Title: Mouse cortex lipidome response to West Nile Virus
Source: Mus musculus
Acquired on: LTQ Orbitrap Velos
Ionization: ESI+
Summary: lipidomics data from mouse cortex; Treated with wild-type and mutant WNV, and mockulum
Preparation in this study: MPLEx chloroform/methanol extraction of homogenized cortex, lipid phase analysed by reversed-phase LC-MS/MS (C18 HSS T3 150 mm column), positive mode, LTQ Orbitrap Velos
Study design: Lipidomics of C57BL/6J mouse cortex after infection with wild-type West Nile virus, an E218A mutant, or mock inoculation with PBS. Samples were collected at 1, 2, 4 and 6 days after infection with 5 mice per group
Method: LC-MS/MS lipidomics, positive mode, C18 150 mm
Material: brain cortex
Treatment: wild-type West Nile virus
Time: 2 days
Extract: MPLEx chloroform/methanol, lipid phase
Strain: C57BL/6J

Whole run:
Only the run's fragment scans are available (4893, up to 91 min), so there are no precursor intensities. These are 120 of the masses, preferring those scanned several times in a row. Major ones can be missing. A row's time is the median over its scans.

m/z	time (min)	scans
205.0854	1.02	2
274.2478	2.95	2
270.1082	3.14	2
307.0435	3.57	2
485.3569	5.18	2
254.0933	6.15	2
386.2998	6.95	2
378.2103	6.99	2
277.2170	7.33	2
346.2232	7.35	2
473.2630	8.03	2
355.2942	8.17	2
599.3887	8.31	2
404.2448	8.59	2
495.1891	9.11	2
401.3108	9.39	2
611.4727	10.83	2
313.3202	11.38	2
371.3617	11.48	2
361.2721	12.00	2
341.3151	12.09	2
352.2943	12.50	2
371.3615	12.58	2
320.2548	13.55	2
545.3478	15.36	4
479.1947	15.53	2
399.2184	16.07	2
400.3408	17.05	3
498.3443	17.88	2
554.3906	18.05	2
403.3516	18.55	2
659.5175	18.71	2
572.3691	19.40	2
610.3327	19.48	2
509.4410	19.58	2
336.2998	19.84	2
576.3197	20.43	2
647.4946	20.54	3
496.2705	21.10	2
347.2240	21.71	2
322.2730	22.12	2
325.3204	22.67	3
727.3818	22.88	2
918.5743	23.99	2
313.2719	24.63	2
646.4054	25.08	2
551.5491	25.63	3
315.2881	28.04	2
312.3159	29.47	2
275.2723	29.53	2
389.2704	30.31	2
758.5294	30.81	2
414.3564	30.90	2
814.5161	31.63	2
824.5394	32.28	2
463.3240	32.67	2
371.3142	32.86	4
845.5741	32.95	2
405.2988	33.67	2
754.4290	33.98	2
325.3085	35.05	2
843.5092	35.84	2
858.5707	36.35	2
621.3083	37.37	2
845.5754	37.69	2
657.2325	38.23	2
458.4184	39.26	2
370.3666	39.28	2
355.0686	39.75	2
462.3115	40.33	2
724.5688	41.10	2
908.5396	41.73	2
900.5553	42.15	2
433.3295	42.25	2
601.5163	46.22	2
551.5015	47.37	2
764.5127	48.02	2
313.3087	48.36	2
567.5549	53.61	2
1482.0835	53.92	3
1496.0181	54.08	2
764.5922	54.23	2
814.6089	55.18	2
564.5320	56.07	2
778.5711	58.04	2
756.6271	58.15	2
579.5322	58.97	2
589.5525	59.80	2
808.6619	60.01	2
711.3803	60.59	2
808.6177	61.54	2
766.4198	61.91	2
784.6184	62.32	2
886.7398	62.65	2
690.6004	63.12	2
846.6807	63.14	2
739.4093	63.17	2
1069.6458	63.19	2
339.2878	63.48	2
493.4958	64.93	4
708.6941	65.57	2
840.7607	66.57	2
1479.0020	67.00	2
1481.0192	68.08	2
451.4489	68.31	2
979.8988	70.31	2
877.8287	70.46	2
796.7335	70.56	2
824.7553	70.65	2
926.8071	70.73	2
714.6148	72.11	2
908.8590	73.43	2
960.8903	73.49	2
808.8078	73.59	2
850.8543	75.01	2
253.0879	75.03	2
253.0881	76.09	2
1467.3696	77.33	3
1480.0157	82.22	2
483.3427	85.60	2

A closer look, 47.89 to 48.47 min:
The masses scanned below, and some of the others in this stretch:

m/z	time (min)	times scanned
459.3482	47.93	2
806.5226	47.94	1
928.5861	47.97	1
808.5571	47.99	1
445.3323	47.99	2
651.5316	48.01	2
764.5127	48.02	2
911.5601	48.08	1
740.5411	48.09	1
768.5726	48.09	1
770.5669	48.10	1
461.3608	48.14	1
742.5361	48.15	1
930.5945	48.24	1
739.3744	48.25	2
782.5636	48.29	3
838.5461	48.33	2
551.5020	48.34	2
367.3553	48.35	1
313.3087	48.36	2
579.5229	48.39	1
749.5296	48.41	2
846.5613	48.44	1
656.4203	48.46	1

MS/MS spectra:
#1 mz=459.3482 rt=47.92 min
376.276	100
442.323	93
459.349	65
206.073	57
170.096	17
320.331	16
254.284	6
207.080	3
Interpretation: Ion formula probably C29H48ClN2+.
Peaks:
  m/z 170.096 C12H12N+
  m/z 206.073 C12H13ClN+
  m/z 254.284 C17H36N+
  m/z 320.331 C22H42N+
  m/z 376.276 C24H39ClN+ loss of C5H9N
  m/z 442.323 C29H45ClN+ loss of NH3
  m/z 459.349 C29H48ClN2+ (precursor)

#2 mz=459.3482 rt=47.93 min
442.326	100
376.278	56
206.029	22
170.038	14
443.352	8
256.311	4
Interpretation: Tentative formulas, best first: C27H47N4S+, score 0.18.

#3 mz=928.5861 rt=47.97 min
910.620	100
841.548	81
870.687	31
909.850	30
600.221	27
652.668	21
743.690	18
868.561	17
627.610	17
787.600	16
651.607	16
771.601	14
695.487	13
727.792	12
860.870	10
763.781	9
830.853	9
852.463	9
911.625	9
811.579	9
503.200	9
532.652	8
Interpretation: Ion formula probably C49H87NO13P+.

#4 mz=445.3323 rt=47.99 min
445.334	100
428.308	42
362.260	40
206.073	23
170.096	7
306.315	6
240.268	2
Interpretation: Precursor loses NH3 to 428.308. Tentative formulas, best first: C28H46ClN2+, score 0.63. Top candidate: [M+H]+ of C28H45ClN2. Assuming C28H46ClN2+: assigned product ions: 428.308 C28H43ClN+, 362.260 C23H37ClN+, 306.315 C21H40N+, 240.268 C16H34N+, 206.073 C12H13ClN+, 170.096 C12H12N+.

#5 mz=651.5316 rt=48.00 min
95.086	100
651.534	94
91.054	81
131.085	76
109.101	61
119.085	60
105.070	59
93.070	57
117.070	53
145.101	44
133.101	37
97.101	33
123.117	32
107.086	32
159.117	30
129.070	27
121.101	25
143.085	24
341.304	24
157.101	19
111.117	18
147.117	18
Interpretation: The ion is C43H71O4+.
Peaks:
  m/z 91.054 C7H7+
  m/z 93.070 C7H9+
  m/z 95.086 C7H11+
  m/z 97.101 C7H13+
  m/z 105.070 C8H9+
  m/z 107.086 C8H11+
  m/z 109.101 C8H13+
  m/z 111.117 C8H15+
  m/z 117.070 C9H9+
  m/z 119.085 C9H11+
  m/z 121.101 C9H13+
  m/z 123.117 C9H15+
  m/z 129.070 C10H9+
  m/z 131.085 C10H11+
  m/z 133.101 C10H13+
  m/z 143.085 C11H11+
  m/z 145.101 C11H13+
  m/z 147.117 C11H15+
  m/z 157.101 C12H13+
  m/z 159.117 C12H15+
  m/z 341.304 C21H41O3+
  m/z 651.534 C43H71O4+ (precursor)

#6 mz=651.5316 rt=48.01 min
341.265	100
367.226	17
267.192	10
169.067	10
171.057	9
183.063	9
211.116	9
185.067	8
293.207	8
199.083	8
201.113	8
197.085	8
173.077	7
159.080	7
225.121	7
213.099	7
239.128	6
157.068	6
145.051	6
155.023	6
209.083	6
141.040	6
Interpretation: The ion is C43H71O4+. A better scan would help confirm this. Much of the strong signal is not assigned to this ion.

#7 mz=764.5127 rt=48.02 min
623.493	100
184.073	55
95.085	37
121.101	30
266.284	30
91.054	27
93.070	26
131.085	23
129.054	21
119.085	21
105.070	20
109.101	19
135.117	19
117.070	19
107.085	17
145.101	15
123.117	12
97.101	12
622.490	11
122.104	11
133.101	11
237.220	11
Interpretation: Precursor loses C2H8NO4P to 623.493. Fragments with one fitting formula: 145.101 C11H13+, 135.117 C10H15+, 133.101 C10H13+, 131.085 C10H11+, 129.054 C6H9O3+, 123.117 C9H15+, 121.101 C9H13+, 119.085 C9H11+, 117.070 C9H9+, 109.101 C8H13+, 107.085 C8H11+, 105.070 C8H9+, 97.101 C7H13+, 95.085 C7H11+, 93.070 C7H9+, 91.054 C7H7+. Commonly read as 91.054 (benzyl or tropylium), though other structures fit.

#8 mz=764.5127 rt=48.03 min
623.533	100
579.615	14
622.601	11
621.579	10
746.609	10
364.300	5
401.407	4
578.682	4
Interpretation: Ion formula probably C43H73NO8P+. What was isolated is the M+2 isotope of that ion.

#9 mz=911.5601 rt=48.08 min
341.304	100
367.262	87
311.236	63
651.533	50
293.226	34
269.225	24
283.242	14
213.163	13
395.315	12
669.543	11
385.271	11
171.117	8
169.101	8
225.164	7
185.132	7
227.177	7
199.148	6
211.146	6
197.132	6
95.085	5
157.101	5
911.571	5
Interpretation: Ion C49H84O13P+, likely [M+H]+ of C49H83O13P; structure open.
Peaks:
  m/z 95.085 C7H11+
  m/z 157.101 C12H13+
  m/z 169.101 C13H13+
  m/z 171.117 C13H15+
  m/z 185.132 C14H17+
  m/z 197.132 C15H17+
  m/z 199.148 C15H19+
  m/z 213.163 C16H21+
  m/z 225.164 C17H21+
  m/z 269.225 C20H29+
  m/z 283.242 C21H31+
  m/z 293.226 C22H29+
  m/z 311.236 C22H31O+
  m/z 341.304 C21H41O3+
  m/z 367.262 C25H35O2+
  m/z 395.315 C24H43O4+
  m/z 911.571 C49H84O13P+ (precursor)

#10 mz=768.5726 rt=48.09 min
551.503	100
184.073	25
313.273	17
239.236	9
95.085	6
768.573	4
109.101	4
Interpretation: Ion formula probably C40H83NO10P+. A better scan would help confirm this.
Peaks:
  m/z 95.085 C7H11+
  m/z 109.101 C8H13+
  m/z 184.073 C5H15NO4P+
  m/z 239.236 C16H31O+
  m/z 313.273 C19H37O3+
  m/z 551.503 C35H67O4+
  m/z 768.573 C40H83NO10P+ (precursor)

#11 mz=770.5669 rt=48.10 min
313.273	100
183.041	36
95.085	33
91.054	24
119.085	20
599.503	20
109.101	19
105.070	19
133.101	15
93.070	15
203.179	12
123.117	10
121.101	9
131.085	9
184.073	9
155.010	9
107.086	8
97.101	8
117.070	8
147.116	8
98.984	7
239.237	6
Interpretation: Ion formula probably C43H81NO8P+.
Peaks:
  m/z 91.054 C7H7+
  m/z 93.070 C7H9+
  m/z 95.085 C7H11+
  m/z 97.101 C7H13+
  m/z 98.984 H4O4P+
  m/z 105.070 C8H9+
  m/z 107.086 C8H11+
  m/z 109.101 C8H13+
  m/z 117.070 C9H9+
  m/z 119.085 C9H11+
  m/z 121.101 C9H13+
  m/z 123.117 C9H15+
  m/z 131.085 C10H11+
  m/z 133.101 C10H13+
  m/z 147.116 C11H15+
  m/z 155.010 C3H8O5P+
  m/z 183.041 C5H12O5P+
  m/z 184.073 C5H15NO4P+
  m/z 203.179 C15H23+
  m/z 239.237 C16H31O+
  m/z 313.273 C19H37O3+
  m/z 599.503 C39H67O4+

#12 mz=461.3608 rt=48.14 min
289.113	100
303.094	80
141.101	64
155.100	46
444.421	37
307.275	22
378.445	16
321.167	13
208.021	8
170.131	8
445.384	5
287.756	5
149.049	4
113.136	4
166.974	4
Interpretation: The ion is C29H49O4+. A better scan would help confirm this. Much of the strong signal is not assigned to this ion.

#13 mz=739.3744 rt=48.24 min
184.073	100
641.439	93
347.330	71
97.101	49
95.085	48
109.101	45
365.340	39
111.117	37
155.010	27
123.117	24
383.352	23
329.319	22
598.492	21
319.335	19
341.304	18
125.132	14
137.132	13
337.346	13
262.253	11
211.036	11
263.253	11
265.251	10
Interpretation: Fragments with one fitting formula: 137.132 C10H17+, 125.132 C9H17+, 123.117 C9H15+, 111.117 C8H15+, 109.101 C8H13+, 97.101 C7H13+, 95.085 C7H11+.

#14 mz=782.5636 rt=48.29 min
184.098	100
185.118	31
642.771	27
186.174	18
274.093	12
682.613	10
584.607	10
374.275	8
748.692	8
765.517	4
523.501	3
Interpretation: A weak lead: PC 34:1, C42H82NO8P, [M+Na]+.
Peaks:
  m/z 584.607 C39H79NNa+

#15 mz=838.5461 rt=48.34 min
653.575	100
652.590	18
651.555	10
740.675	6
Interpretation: Ion formula probably C46H79NO10P+. What was isolated is the M+2 isotope of that ion.

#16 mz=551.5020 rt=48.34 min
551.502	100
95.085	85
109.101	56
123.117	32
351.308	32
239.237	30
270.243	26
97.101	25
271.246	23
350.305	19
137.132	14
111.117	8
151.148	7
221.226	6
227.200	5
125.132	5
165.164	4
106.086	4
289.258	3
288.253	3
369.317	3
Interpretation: The ion is C35H67O4+.
Peaks:
  m/z 95.085 C7H11+
  m/z 97.101 C7H13+
  m/z 109.101 C8H13+
  m/z 111.117 C8H15+
  m/z 123.117 C9H15+
  m/z 125.132 C9H17+
  m/z 137.132 C10H17+
  m/z 151.148 C11H19+
  m/z 165.164 C12H21+
  m/z 221.226 C16H29+
  m/z 227.200 C14H27O2+
  m/z 239.237 C16H31O+
  m/z 551.502 C35H67O4+ (precursor)

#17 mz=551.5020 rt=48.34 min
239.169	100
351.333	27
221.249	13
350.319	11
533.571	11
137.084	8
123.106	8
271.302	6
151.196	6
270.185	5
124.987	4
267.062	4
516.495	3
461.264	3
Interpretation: The ion is C35H67O4+. A better scan would help confirm this.

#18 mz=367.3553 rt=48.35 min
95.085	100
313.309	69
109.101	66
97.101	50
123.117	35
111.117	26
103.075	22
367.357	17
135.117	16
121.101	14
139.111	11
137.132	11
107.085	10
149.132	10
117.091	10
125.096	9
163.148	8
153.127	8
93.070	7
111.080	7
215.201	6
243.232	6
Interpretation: The ion is C24H47O2+.
Peaks:
  m/z 93.070 C7H9+
  m/z 95.085 C7H11+
  m/z 97.101 C7H13+
  m/z 103.075 C5H11O2+
  m/z 107.085 C8H11+
  m/z 109.101 C8H13+
  m/z 111.080 C7H11O+
  m/z 111.117 C8H15+
  m/z 117.091 C6H13O2+
  m/z 121.101 C9H13+
  m/z 123.117 C9H15+
  m/z 125.096 C8H13O+
  m/z 135.117 C10H15+
  m/z 137.132 C10H17+
  m/z 139.111 C9H15O+
  m/z 149.132 C11H17+
  m/z 153.127 C10H17O+
  m/z 163.148 C12H19+
  m/z 215.201 C13H27O2+
  m/z 243.232 C15H31O2+
  m/z 313.309 C20H41O2+ loss of C4H6
  m/z 367.357 C24H47O2+ (precursor)

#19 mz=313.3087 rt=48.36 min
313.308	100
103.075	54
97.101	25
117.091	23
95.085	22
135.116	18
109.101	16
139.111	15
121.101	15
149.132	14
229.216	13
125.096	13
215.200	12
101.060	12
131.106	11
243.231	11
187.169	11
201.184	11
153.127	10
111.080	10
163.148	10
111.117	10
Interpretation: The ion is C20H41O2+.
Peaks:
  m/z 95.085 C7H11+
  m/z 97.101 C7H13+
  m/z 101.060 C5H9O2+
  m/z 103.075 C5H11O2+
  m/z 109.101 C8H13+
  m/z 111.080 C7H11O+
  m/z 111.117 C8H15+
  m/z 117.091 C6H13O2+
  m/z 121.101 C9H13+
  m/z 125.096 C8H13O+
  m/z 131.106 C7H15O2+
  m/z 135.116 C10H15+
  m/z 139.111 C9H15O+
  m/z 149.132 C11H17+
  m/z 153.127 C10H17O+
  m/z 163.148 C12H19+
  m/z 187.169 C11H23O2+
  m/z 201.184 C12H25O2+
  m/z 215.200 C13H27O2+ loss of C7H14
  m/z 229.216 C14H29O2+ loss of C6H12
  m/z 243.231 C15H31O2+ loss of C5H10
  m/z 313.308 C20H41O2+ (precursor)

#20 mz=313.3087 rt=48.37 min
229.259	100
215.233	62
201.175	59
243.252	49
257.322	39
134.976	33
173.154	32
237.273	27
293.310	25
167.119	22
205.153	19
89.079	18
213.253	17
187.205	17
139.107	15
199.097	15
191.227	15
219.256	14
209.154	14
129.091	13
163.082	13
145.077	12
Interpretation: Ion formula probably C20H41O2+. Much of the strong signal is not assigned to this ion.

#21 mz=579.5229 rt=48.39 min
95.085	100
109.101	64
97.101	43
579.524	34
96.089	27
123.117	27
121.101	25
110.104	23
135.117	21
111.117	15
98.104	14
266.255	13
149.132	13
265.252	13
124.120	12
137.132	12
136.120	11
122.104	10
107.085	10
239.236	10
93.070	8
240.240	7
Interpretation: Fragments with one fitting formula: 149.132 C11H17+, 137.132 C10H17+, 135.117 C10H15+, 123.117 C9H15+, 121.101 C9H13+, 111.117 C8H15+, 109.101 C8H13+, 107.085 C8H11+, 97.101 C7H13+, 95.085 C7H11+, 93.070 C7H9+.

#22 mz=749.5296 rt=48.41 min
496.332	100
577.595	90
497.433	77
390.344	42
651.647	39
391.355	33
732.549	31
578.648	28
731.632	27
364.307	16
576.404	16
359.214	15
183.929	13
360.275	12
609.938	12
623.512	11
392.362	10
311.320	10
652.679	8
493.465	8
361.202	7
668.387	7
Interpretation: Ion formula probably C40H78O10P+. A better scan would help confirm this.

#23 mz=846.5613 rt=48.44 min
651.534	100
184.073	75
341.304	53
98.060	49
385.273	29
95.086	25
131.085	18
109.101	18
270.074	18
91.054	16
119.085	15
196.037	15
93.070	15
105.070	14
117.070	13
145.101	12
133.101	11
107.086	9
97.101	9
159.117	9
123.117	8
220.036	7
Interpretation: Fragments with one fitting formula: 159.117 C12H15+, 145.101 C11H13+, 133.101 C10H13+, 131.085 C10H11+, 123.117 C9H15+, 119.085 C9H11+, 117.070 C9H9+, 109.101 C8H13+, 107.086 C8H11+, 105.070 C8H9+, 98.060 C5H8NO+, 97.101 C7H13+, 95.086 C7H11+, 93.070 C7H9+, 91.054 C7H7+. Commonly read as 91.054 (benzyl or tropylium), though other structures fit.

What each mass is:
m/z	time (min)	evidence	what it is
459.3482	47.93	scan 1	tentatively C29H48ClN2+
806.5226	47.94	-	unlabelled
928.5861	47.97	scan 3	tentatively C49H87NO13P+
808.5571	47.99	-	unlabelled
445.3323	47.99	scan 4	unlabelled
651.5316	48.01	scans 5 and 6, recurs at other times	C43H71O4+ (perhaps background, or a peak's tail)
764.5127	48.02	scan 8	perhaps an isotope peak of C43H73NO8P+
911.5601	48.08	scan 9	probably C49H83O13P [M+H]+
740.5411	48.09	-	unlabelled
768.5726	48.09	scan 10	tentatively C40H83NO10P+
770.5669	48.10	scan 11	tentatively C43H81NO8P+
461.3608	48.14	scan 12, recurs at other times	probably C29H49O4+ (the spectrum may be mixed) (perhaps background, or a peak's tail)
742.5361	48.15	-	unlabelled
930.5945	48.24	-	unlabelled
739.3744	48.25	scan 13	unlabelled
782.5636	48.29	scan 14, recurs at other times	tentatively PC 34:1, C42H82NO8P [M+Na]+ (perhaps background, or a peak's tail)
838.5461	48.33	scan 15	perhaps an isotope peak of C46H79NO10P+
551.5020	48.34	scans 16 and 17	C35H67O4+
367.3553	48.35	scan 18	C24H47O2+
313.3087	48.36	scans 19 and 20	C20H41O2+
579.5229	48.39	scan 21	unlabelled
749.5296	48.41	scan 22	tentatively C40H78O10P+
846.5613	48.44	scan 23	unlabelled
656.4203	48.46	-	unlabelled